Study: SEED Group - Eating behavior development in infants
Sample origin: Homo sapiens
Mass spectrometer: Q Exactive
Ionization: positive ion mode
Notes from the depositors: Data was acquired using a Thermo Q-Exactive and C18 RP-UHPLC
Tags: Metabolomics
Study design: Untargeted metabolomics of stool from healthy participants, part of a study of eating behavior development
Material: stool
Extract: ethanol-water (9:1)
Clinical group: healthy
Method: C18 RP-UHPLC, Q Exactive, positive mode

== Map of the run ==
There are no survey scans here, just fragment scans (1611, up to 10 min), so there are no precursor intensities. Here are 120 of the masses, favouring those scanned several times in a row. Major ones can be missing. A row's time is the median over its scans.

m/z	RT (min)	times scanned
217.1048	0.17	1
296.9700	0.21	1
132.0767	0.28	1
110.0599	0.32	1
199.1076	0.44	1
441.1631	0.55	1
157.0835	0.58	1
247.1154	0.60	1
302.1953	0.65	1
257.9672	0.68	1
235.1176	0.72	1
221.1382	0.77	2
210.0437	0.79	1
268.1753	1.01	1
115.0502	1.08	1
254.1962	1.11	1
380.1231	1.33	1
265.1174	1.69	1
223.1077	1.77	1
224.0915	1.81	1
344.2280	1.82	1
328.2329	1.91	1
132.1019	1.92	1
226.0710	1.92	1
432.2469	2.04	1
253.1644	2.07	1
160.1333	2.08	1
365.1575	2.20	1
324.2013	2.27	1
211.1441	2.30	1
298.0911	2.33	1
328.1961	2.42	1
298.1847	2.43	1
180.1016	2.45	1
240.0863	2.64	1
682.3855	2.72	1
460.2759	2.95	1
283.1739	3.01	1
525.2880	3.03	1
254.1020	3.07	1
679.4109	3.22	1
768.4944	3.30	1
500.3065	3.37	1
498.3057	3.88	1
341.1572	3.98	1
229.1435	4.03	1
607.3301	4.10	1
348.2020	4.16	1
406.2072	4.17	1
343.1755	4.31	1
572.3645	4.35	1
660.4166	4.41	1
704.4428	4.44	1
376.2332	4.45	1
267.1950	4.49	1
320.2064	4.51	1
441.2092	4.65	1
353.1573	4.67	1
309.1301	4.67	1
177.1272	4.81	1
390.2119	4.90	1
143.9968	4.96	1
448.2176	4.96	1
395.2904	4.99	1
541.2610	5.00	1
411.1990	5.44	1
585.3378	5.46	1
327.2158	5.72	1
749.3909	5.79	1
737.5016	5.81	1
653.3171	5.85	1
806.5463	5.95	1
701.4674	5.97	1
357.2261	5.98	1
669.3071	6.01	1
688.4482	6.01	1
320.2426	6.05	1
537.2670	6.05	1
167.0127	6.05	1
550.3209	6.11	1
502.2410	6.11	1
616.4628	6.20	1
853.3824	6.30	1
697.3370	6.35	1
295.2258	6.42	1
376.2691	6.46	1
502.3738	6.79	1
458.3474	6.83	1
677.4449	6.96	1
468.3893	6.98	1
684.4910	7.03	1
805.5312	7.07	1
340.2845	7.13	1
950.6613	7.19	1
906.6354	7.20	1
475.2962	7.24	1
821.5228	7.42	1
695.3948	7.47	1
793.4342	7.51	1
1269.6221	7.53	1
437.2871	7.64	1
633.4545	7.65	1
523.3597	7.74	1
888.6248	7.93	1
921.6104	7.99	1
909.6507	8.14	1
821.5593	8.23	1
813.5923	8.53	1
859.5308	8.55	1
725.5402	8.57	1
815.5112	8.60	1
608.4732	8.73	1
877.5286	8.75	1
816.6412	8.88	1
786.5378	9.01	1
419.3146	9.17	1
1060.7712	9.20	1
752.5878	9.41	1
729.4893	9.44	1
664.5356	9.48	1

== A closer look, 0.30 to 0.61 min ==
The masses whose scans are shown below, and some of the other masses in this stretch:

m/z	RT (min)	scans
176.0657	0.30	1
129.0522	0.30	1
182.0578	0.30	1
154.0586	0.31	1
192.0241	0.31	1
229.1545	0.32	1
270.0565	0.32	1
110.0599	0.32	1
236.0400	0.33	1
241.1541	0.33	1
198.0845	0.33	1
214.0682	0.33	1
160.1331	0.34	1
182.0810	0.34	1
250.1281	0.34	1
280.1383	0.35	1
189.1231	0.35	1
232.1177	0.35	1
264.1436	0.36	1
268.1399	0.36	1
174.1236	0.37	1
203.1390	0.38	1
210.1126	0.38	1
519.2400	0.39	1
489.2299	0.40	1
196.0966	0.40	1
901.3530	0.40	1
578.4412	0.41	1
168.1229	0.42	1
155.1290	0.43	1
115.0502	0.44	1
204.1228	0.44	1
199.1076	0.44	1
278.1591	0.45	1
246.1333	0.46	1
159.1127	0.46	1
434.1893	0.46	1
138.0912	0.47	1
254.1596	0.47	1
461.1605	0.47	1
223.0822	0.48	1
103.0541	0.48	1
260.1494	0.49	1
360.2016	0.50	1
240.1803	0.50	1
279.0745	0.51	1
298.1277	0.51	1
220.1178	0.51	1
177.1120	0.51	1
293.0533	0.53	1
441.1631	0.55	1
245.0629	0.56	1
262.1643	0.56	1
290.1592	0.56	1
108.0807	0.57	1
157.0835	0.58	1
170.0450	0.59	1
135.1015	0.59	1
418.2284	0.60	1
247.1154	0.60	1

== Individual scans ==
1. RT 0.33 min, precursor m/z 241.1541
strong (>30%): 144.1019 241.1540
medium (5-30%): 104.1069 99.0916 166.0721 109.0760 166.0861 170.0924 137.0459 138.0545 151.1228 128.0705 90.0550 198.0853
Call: Tentative composition C12H21N2O3+. (p = 0.59).
Peak formulas, by exact mass: 90.0550 = C3H8NO2+; 99.0916 = C5H11N2+; 104.1069 = C5H14NO+; 109.0760 = C6H9N2+; 128.0705 = C6H10NO2+; 138.0545 = C7H8NO2+; 144.1019 = C7H14NO2+; 151.1228 = C9H15N2+; 166.0861 = C9H12NO2+; 241.1540 = C12H21N2O3+ (precursor)

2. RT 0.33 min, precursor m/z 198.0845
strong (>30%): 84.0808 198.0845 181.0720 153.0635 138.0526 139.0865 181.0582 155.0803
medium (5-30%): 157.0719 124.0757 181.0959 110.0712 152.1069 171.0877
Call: Likely formula C6H13N3O3 ([M+Na]+, ion C6H13N3NaO3+). (p = 0.86).
Peak formulas, by exact mass: 84.0808 = C5H10N+; 110.0712 = C5H8N3+; 138.0526 = C5H9NNaO2+; 153.0635 = C5H10N2NaO2+; 181.0582 = C6H10N2NaO3+; 198.0845 = C6H13N3NaO3+ (precursor)
Possible structures for C6H13N3O3 [M+Na]+ (probability): 35% Citrulline, NC(=O)NCCCC(N)C(=O)O; 65% other

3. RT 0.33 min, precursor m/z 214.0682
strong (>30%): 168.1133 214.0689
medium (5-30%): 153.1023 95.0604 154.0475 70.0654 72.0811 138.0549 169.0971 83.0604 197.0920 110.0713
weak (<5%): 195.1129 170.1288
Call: Tentative composition C7H13NNaO5+. This scan alone may not settle the call.

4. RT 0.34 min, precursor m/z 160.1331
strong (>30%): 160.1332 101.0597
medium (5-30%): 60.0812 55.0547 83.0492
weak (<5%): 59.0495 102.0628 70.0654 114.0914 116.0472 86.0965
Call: Ion formula C8H18NO2+; adduct and structure open. (p = 1.00).
Peak formulas, by exact mass: 55.0547 = C4H7+; 59.0495 = C3H7O+; 60.0812 = C3H10N+; 83.0492 = C5H7O+; 101.0597 = C5H9O2+; 160.1332 = C8H18NO2+ (precursor)

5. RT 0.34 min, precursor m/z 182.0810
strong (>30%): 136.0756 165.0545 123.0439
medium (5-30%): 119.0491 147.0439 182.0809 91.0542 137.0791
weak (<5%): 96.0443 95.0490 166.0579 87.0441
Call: Putatively Tyrosine (C9H11NO3, [M+H]+): NC(Cc1ccc(O)cc1)C(=O)O.
Peak formulas, by exact mass: 91.0542 = C7H7+; 95.0490 = C6H7O+; 119.0491 = C8H7O+; 123.0439 = C7H7O2+; 136.0756 = C8H10NO+; 147.0439 = C9H7O2+; 165.0545 = C9H9O3+; 182.0809 = C9H12NO3+ (precursor)

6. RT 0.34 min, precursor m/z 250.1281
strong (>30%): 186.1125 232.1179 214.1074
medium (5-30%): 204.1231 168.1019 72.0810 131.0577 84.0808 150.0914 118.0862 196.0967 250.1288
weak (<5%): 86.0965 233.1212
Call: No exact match. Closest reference: a known compound, CC(C)CC(NC(C=O)C(O)C(O)C(O)CO)C(=O)O ([M+H]+ 294.1547), shifted by -44.0262 (-C2H4O). That gives C10H19NO6 ([M+H]+). The formula is firmer than the structure.
Peak formulas, by exact mass: 84.0808 = C5H10N+; 86.0965 = C5H12N+; 150.0914 = C9H12NO+; 168.1019 = C9H14NO2+; 186.1125 = C9H16NO3+; 196.0967 = C10H14NO3+; 204.1231 = C9H18NO4+; 214.1074 = C10H16NO4+; 232.1179 = C10H18NO5+; 250.1288 = C10H20NO6+ (precursor)

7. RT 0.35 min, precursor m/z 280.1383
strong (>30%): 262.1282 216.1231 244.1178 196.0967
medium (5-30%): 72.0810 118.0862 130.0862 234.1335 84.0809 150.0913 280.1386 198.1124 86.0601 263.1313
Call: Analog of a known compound (CC(C)(C)C(N)C(=O)OCC(=O)C(O)C(O)C(O)CO); mass difference -14.0157, -CH2. Likely C11H21NO7, observed as [M+H]+. The formula is firmer than the structure.
Peak formulas, by exact mass: 72.0810 = C4H10N+; 84.0809 = C5H10N+; 118.0862 = C5H12NO2+; 130.0862 = C6H12NO2+; 150.0913 = C9H12NO+; 196.0967 = C10H14NO3+; 198.1124 = C10H16NO3+; 216.1231 = C10H18NO4+; 234.1335 = C10H20NO5+; 244.1178 = C11H18NO5+; 262.1282 = C11H20NO6+; 280.1386 = C11H22NO7+ (precursor)

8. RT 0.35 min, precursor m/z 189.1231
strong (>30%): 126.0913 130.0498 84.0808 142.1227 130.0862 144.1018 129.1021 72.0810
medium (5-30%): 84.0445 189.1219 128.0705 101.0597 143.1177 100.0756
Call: Likely formula C8H16N2O3 ([M+H]+, ion C8H17N2O3+). (p = 0.77).
Peak formulas, by exact mass: 72.0810 = C4H10N+; 84.0445 = C4H6NO+; 84.0808 = C5H10N+; 100.0756 = C5H10NO+; 101.0597 = C5H9O2+; 126.0913 = C7H12NO+; 128.0705 = C6H10NO2+; 129.1021 = C6H13N2O+; 130.0498 = C5H8NO3+; 130.0862 = C6H12NO2+; 143.1177 = C7H15N2O+; 144.1018 = C7H14NO2+; 189.1219 = C8H17N2O3+ (precursor)

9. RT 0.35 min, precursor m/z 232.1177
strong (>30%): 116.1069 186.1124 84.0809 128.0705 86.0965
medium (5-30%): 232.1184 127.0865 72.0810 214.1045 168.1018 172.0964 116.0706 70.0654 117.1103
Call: Appears at about the same time as scan 6, and the two masses fit one molecule, C10H19NO6, as [M+H]+ there and [M+H-H2O]+ here. That would make the ion C10H18NO5+.
Peak formulas, by exact mass: 70.0654 = C4H8N+; 72.0810 = C4H10N+; 84.0809 = C5H10N+; 86.0965 = C5H12N+; 116.0706 = C5H10NO2+; 116.1069 = C6H14NO+; 128.0705 = C6H10NO2+; 168.1018 = C9H14NO2+; 172.0964 = C8H14NO3+; 186.1124 = C9H16NO3+; 232.1184 = C10H18NO5+ (precursor)

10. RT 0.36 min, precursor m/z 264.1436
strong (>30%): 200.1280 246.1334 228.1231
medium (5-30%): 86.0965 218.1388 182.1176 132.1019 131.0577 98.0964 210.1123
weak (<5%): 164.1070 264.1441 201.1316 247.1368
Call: Level 3: related to the [M+H]+ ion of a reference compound, CC(C)CC(NC(C=O)C(O)C(O)C(O)CO)C(=O)O, with -CH2O (-30.0106 Da). Likely C11H21NO6, observed as [M+H]+. The link is tentative.
Peak formulas, by exact mass: 86.0965 = C5H12N+; 98.0964 = C6H12N+; 132.1019 = C6H14NO2+; 164.1070 = C10H14NO+; 182.1176 = C10H16NO2+; 200.1280 = C10H18NO3+; 210.1123 = C11H16NO3+; 218.1388 = C10H20NO4+; 228.1231 = C11H18NO4+; 246.1334 = C11H20NO5+; 264.1441 = C11H22NO6+ (precursor)

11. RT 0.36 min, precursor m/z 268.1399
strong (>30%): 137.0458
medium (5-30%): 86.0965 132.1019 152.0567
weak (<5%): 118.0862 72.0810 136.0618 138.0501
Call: Likely formula C11H17N5O3 ([M+H]+, ion C11H18N5O3+). (p = 0.90).
Peak formulas, by exact mass: 86.0965 = C5H12N+; 118.0862 = C5H12NO2+; 132.1019 = C6H14NO2+; 137.0458 = C5H5N4O+; 152.0567 = C5H6N5O+

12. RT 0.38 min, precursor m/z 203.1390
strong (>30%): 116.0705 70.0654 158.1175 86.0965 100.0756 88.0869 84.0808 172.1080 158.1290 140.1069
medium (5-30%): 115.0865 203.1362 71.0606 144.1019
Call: Likely formula C9H18N2O3 ([M+H]+, ion C9H19N2O3+). (p = 0.83).
Peak formulas, by exact mass: 70.0654 = C4H8N+; 71.0606 = C3H7N2+; 84.0808 = C5H10N+; 86.0965 = C5H12N+; 100.0756 = C5H10NO+; 115.0865 = C5H11N2O+; 116.0705 = C5H10NO2+; 140.1069 = C8H14NO+; 144.1019 = C7H14NO2+; 158.1175 = C8H16NO2+

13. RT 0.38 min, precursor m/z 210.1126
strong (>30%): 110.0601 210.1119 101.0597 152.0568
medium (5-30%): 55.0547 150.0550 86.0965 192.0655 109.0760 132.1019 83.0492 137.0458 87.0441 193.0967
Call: Ion formula C11H16NO3+; adduct and structure open. (p = 0.99).
Peak formulas, by exact mass: 55.0547 = C4H7+; 83.0492 = C5H7O+; 86.0965 = C5H12N+; 87.0441 = C4H7O2+; 101.0597 = C5H9O2+; 110.0601 = C6H8NO+; 150.0550 = C8H8NO2+; 210.1119 = C11H16NO3+ (precursor)

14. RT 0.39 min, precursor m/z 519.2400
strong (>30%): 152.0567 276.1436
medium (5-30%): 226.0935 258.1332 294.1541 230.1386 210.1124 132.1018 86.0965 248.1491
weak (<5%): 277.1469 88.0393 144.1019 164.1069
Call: Fragments with one fitting formula: 132.1018 C6H14NO2+, 86.0965 C5H12N+. No formula scored well. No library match.

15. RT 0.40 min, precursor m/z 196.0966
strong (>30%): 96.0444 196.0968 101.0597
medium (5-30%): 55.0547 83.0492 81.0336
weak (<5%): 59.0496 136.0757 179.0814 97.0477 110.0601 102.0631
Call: Ion formula C10H14NO3+; adduct and structure open. (p = 0.99).
Peak formulas, by exact mass: 55.0547 = C4H7+; 59.0496 = C3H7O+; 81.0336 = C5H5O+; 83.0492 = C5H7O+; 96.0444 = C5H6NO+; 101.0597 = C5H9O2+; 196.0968 = C10H14NO3+ (precursor)

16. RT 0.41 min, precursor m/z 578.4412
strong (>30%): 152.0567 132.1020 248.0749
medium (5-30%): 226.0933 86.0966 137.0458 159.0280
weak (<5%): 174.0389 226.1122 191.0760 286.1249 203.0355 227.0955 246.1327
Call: Fragments with one fitting formula: 137.0458 C5H5N4O+, 132.1020 C6H14NO2+, 86.0966 C5H12N+. No formula scored well. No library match.

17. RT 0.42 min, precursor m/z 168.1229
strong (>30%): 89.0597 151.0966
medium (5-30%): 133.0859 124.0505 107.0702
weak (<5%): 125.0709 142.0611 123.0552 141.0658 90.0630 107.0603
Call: Likely Triethylene glycol, OCCOCCOCCO (C6H14O4, [M+NH4]+). (p = 0.80).
Peak formulas, by exact mass: 89.0597 = C4H9O2+ from *CCOCCO; 107.0702 = C4H11O3+ from *OCCOCCO; 151.0966 = C6H15O4+
Possible structures for C6H14O4 [M+NH4]+ (probability): 80% Triethylene glycol, OCCOCCOCCO; 20% other

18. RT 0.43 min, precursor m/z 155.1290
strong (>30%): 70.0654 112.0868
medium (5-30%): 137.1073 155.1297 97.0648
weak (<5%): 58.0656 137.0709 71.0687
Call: Likely formula C7H14N4 ([M+H]+, ion C7H15N4+). (p = 0.88).
Peak formulas, by exact mass: 70.0654 = C4H8N+; 112.0868 = C5H10N3+; 155.1297 = C7H15N4+ (precursor)

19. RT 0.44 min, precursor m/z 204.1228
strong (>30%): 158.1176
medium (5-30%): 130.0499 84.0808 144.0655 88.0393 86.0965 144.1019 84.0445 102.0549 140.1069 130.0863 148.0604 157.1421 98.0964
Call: Ion formula C9H18NO4+; adduct and structure open. (p = 1.00).
Peak formulas, by exact mass: 84.0445 = C4H6NO+; 84.0808 = C5H10N+; 86.0965 = C5H12N+; 88.0393 = C3H6NO2+; 98.0964 = C6H12N+; 102.0549 = C4H8NO2+; 130.0499 = C5H8NO3+; 130.0863 = C6H12NO2+; 140.1069 = C8H14NO+; 144.0655 = C6H10NO3+; 144.1019 = C7H14NO2+; 148.0604 = C5H10NO4+; 158.1176 = C8H16NO2+

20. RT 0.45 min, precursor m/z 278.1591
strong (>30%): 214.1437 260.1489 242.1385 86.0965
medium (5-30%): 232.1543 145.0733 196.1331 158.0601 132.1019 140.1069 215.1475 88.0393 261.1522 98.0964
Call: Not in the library, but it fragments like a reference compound (CC(C)CC(NC(C=O)C(O)C(O)C(O)CO)C(=O)O) offset by -15.9949 = -O. Likely C12H23NO6, observed as [M+H]+. The formula is firmer than the structure.
Peak formulas, by exact mass: 86.0965 = C5H12N+; 132.1019 = C6H14NO2+; 140.1069 = C8H14NO+; 196.1331 = C11H18NO2+; 214.1437 = C11H20NO3+; 232.1543 = C11H22NO4+; 242.1385 = C12H20NO4+; 260.1489 = C12H22NO5+

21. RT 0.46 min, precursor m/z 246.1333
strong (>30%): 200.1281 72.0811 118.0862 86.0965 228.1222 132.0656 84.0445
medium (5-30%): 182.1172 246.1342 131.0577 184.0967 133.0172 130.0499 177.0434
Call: Ion formula C11H20NO5+; adduct and structure open. (p = 1.00).
Peak formulas, by exact mass: 72.0811 = C4H10N+; 84.0445 = C4H6NO+; 86.0965 = C5H12N+; 118.0862 = C5H12NO2+; 130.0499 = C5H8NO3+; 132.0656 = C5H10NO3+; 182.1172 = C10H16NO2+; 184.0967 = C9H14NO3+; 200.1281 = C10H18NO3+; 228.1222 = C11H18NO4+; 246.1342 = C11H20NO5+ (precursor)

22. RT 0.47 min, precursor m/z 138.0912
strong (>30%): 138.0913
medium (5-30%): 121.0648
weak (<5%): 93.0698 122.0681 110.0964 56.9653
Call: Ion formula C8H12NO+; adduct and structure open. (p = 1.00).
Peak formulas, by exact mass: 93.0698 = C7H9+; 110.0964 = C7H12N+; 121.0648 = C8H9O+; 138.0913 = C8H12NO+ (precursor)

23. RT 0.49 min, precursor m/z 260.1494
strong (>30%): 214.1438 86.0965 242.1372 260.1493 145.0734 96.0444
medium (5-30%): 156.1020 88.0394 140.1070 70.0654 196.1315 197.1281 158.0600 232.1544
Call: Comes out with scan 20, and together they fit one molecule, C12H23NO6, as [M+H]+ there and [M+H-H2O]+ here. That would make the ion C12H22NO5+.
Peak formulas, by exact mass: 70.0654 = C4H8N+; 86.0965 = C5H12N+; 88.0394 = C3H6NO2+; 96.0444 = C5H6NO+; 140.1070 = C8H14NO+; 156.1020 = C8H14NO2+; 158.0600 = C10H8NO+; 214.1438 = C11H20NO3+; 232.1544 = C11H22NO4+; 260.1493 = C12H22NO5+ (precursor)

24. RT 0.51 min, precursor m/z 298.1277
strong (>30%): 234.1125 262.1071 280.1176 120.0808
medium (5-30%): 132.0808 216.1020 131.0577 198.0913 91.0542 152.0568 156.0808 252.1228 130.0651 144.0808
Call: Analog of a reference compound (O=CC(NC(Cc1ccccc1)C(=O)O)C(O)C(O)C(O)CO); mass difference -30.0106, -CH2O. Likely C14H19NO6, observed as [M+H]+. The scaffold is a hypothesis.
Peak formulas, by exact mass: 91.0542 = C7H7+; 120.0808 = C8H10N+; 130.0651 = C9H8N+; 132.0808 = C9H10N+; 144.0808 = C10H10N+; 156.0808 = C11H10N+; 198.0913 = C13H12NO+; 216.1020 = C13H14NO2+; 234.1125 = C13H16NO3+; 252.1228 = C13H18NO4+; 262.1071 = C14H16NO4+; 280.1176 = C14H18NO5+

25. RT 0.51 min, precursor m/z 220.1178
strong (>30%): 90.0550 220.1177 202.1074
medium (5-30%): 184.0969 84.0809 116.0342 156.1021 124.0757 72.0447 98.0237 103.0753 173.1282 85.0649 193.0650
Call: C9H17NO5, [M+H]+: pantothenic acid or an isomer (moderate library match). CC(C)(CO)C(O)C(=O)NCCC(=O)O.
Peak formulas, by exact mass: 72.0447 = C3H6NO+; 85.0649 = C5H9O+; 90.0550 = C3H8NO2+; 98.0237 = C4H4NO2+; 103.0753 = C5H11O2+; 116.0342 = C4H6NO3+; 124.0757 = C7H10NO+; 156.1021 = C8H14NO2+; 184.0969 = C9H14NO3+; 202.1074 = C9H16NO4+; 220.1177 = C9H18NO5+ (precursor)

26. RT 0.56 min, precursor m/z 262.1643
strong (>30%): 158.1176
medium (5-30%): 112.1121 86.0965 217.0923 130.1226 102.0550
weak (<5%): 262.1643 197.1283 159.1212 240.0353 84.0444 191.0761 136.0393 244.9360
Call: Likely formula C12H23NO5 ([M+H]+, ion C12H24NO5+). (p = 0.91).
Peak formulas, by exact mass: 86.0965 = C5H12N+; 102.0550 = C4H8NO2+; 112.1121 = C7H14N+; 130.1226 = C7H16NO+; 158.1176 = C8H16NO2+; 262.1643 = C12H24NO5+ (precursor)

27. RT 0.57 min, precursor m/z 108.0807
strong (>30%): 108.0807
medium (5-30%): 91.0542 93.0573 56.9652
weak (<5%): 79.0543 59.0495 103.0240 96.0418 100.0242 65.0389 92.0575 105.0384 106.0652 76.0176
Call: Likely formula C7H9N ([M+H]+, ion C7H10N+). (p = 0.98). Class: Benzene and substituted derivatives.
Peak formulas, by exact mass: 65.0389 = C5H5+; 79.0543 = C6H7+; 91.0542 = C7H7+; 93.0573 = C6H7N+•; 108.0807 = C7H10N+ (precursor)
Possible structures for C7H9N [M+H]+ (probability): 19% 4-Methylaniline, Cc1ccc(N)cc1; 15% o-Toluidine, Cc1ccccc1N; 66% other

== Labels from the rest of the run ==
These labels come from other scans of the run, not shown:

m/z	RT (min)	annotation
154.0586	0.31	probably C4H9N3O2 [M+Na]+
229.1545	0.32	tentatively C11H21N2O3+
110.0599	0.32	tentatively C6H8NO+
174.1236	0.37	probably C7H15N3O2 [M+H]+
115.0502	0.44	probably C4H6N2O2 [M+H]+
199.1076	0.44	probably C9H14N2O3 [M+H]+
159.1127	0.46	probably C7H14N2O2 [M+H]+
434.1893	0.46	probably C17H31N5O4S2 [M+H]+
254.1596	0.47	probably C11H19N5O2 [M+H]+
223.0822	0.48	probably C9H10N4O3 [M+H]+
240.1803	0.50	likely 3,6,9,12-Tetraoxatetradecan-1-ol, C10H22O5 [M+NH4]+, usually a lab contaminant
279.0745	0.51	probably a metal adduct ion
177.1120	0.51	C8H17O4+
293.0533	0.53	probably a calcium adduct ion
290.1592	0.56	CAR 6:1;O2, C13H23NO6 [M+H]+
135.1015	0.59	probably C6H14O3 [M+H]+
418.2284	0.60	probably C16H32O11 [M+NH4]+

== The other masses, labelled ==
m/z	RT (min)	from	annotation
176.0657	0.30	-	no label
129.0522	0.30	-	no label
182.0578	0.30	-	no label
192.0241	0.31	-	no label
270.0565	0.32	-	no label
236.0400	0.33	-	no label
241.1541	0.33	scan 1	tentatively C12H21N2O3+
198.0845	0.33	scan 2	probably C6H13N3O3 [M+Na]+
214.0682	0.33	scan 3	tentatively C7H13NNaO5+
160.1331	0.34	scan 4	C8H18NO2+
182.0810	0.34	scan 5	putatively Tyrosine, C9H11NO3 [M+H]+
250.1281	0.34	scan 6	probably C10H19NO6 [M+H]+
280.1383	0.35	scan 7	probably C11H21NO7 [M+H]+
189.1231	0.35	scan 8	probably C8H16N2O3 [M+H]+
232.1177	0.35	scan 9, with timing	probably [M+H-H2O]+ of the molecule that gives 250.1281 (C10H19NO6)
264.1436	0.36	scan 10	probably C11H21NO6 [M+H]+
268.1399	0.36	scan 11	probably C11H17N5O3 [M+H]+
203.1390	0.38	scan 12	probably C9H18N2O3 [M+H]+
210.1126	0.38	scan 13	C11H16NO3+
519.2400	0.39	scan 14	no label
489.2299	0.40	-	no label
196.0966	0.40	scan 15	C10H14NO3+
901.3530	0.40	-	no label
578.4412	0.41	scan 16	no label
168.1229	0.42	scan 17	likely Triethylene glycol, C6H14O4 [M+NH4]+, usually a lab contaminant
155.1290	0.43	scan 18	probably C7H14N4 [M+H]+
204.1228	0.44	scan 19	C9H18NO4+
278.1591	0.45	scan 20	probably C12H23NO6 [M+H]+
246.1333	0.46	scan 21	C11H20NO5+
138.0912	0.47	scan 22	C8H12NO+
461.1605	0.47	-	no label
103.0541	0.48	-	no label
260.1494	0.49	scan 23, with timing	probably [M+H-H2O]+ of the molecule that gives 278.1591 (C12H23NO6)
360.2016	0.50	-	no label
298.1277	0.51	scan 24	probably C14H19NO6 [M+H]+
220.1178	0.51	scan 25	tentatively pantothenic acid or an isomer, C9H17NO5 [M+H]+
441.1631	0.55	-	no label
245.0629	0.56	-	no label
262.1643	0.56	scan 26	probably C12H23NO5 [M+H]+
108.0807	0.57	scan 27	probably C7H9N [M+H]+
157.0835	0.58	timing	probably [M+Na]+ of the molecule that gives 135.1015 (C6H14O3)
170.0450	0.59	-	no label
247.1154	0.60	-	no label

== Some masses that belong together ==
- At 0.34 min, 2 masses probably come from one molecule, C10H19NO6: 250.1281 [M+H]+ and 232.1177 [M+H-H2O]+.
- At 0.45 min, 2 masses probably come from one molecule, C12H23NO6: 278.1591 [M+H]+ and 260.1494 [M+H-H2O]+.
- At 0.59 min, 2 masses probably come from one molecule, C6H14O3: 135.1015 [M+H]+ and 157.0835 [M+Na]+.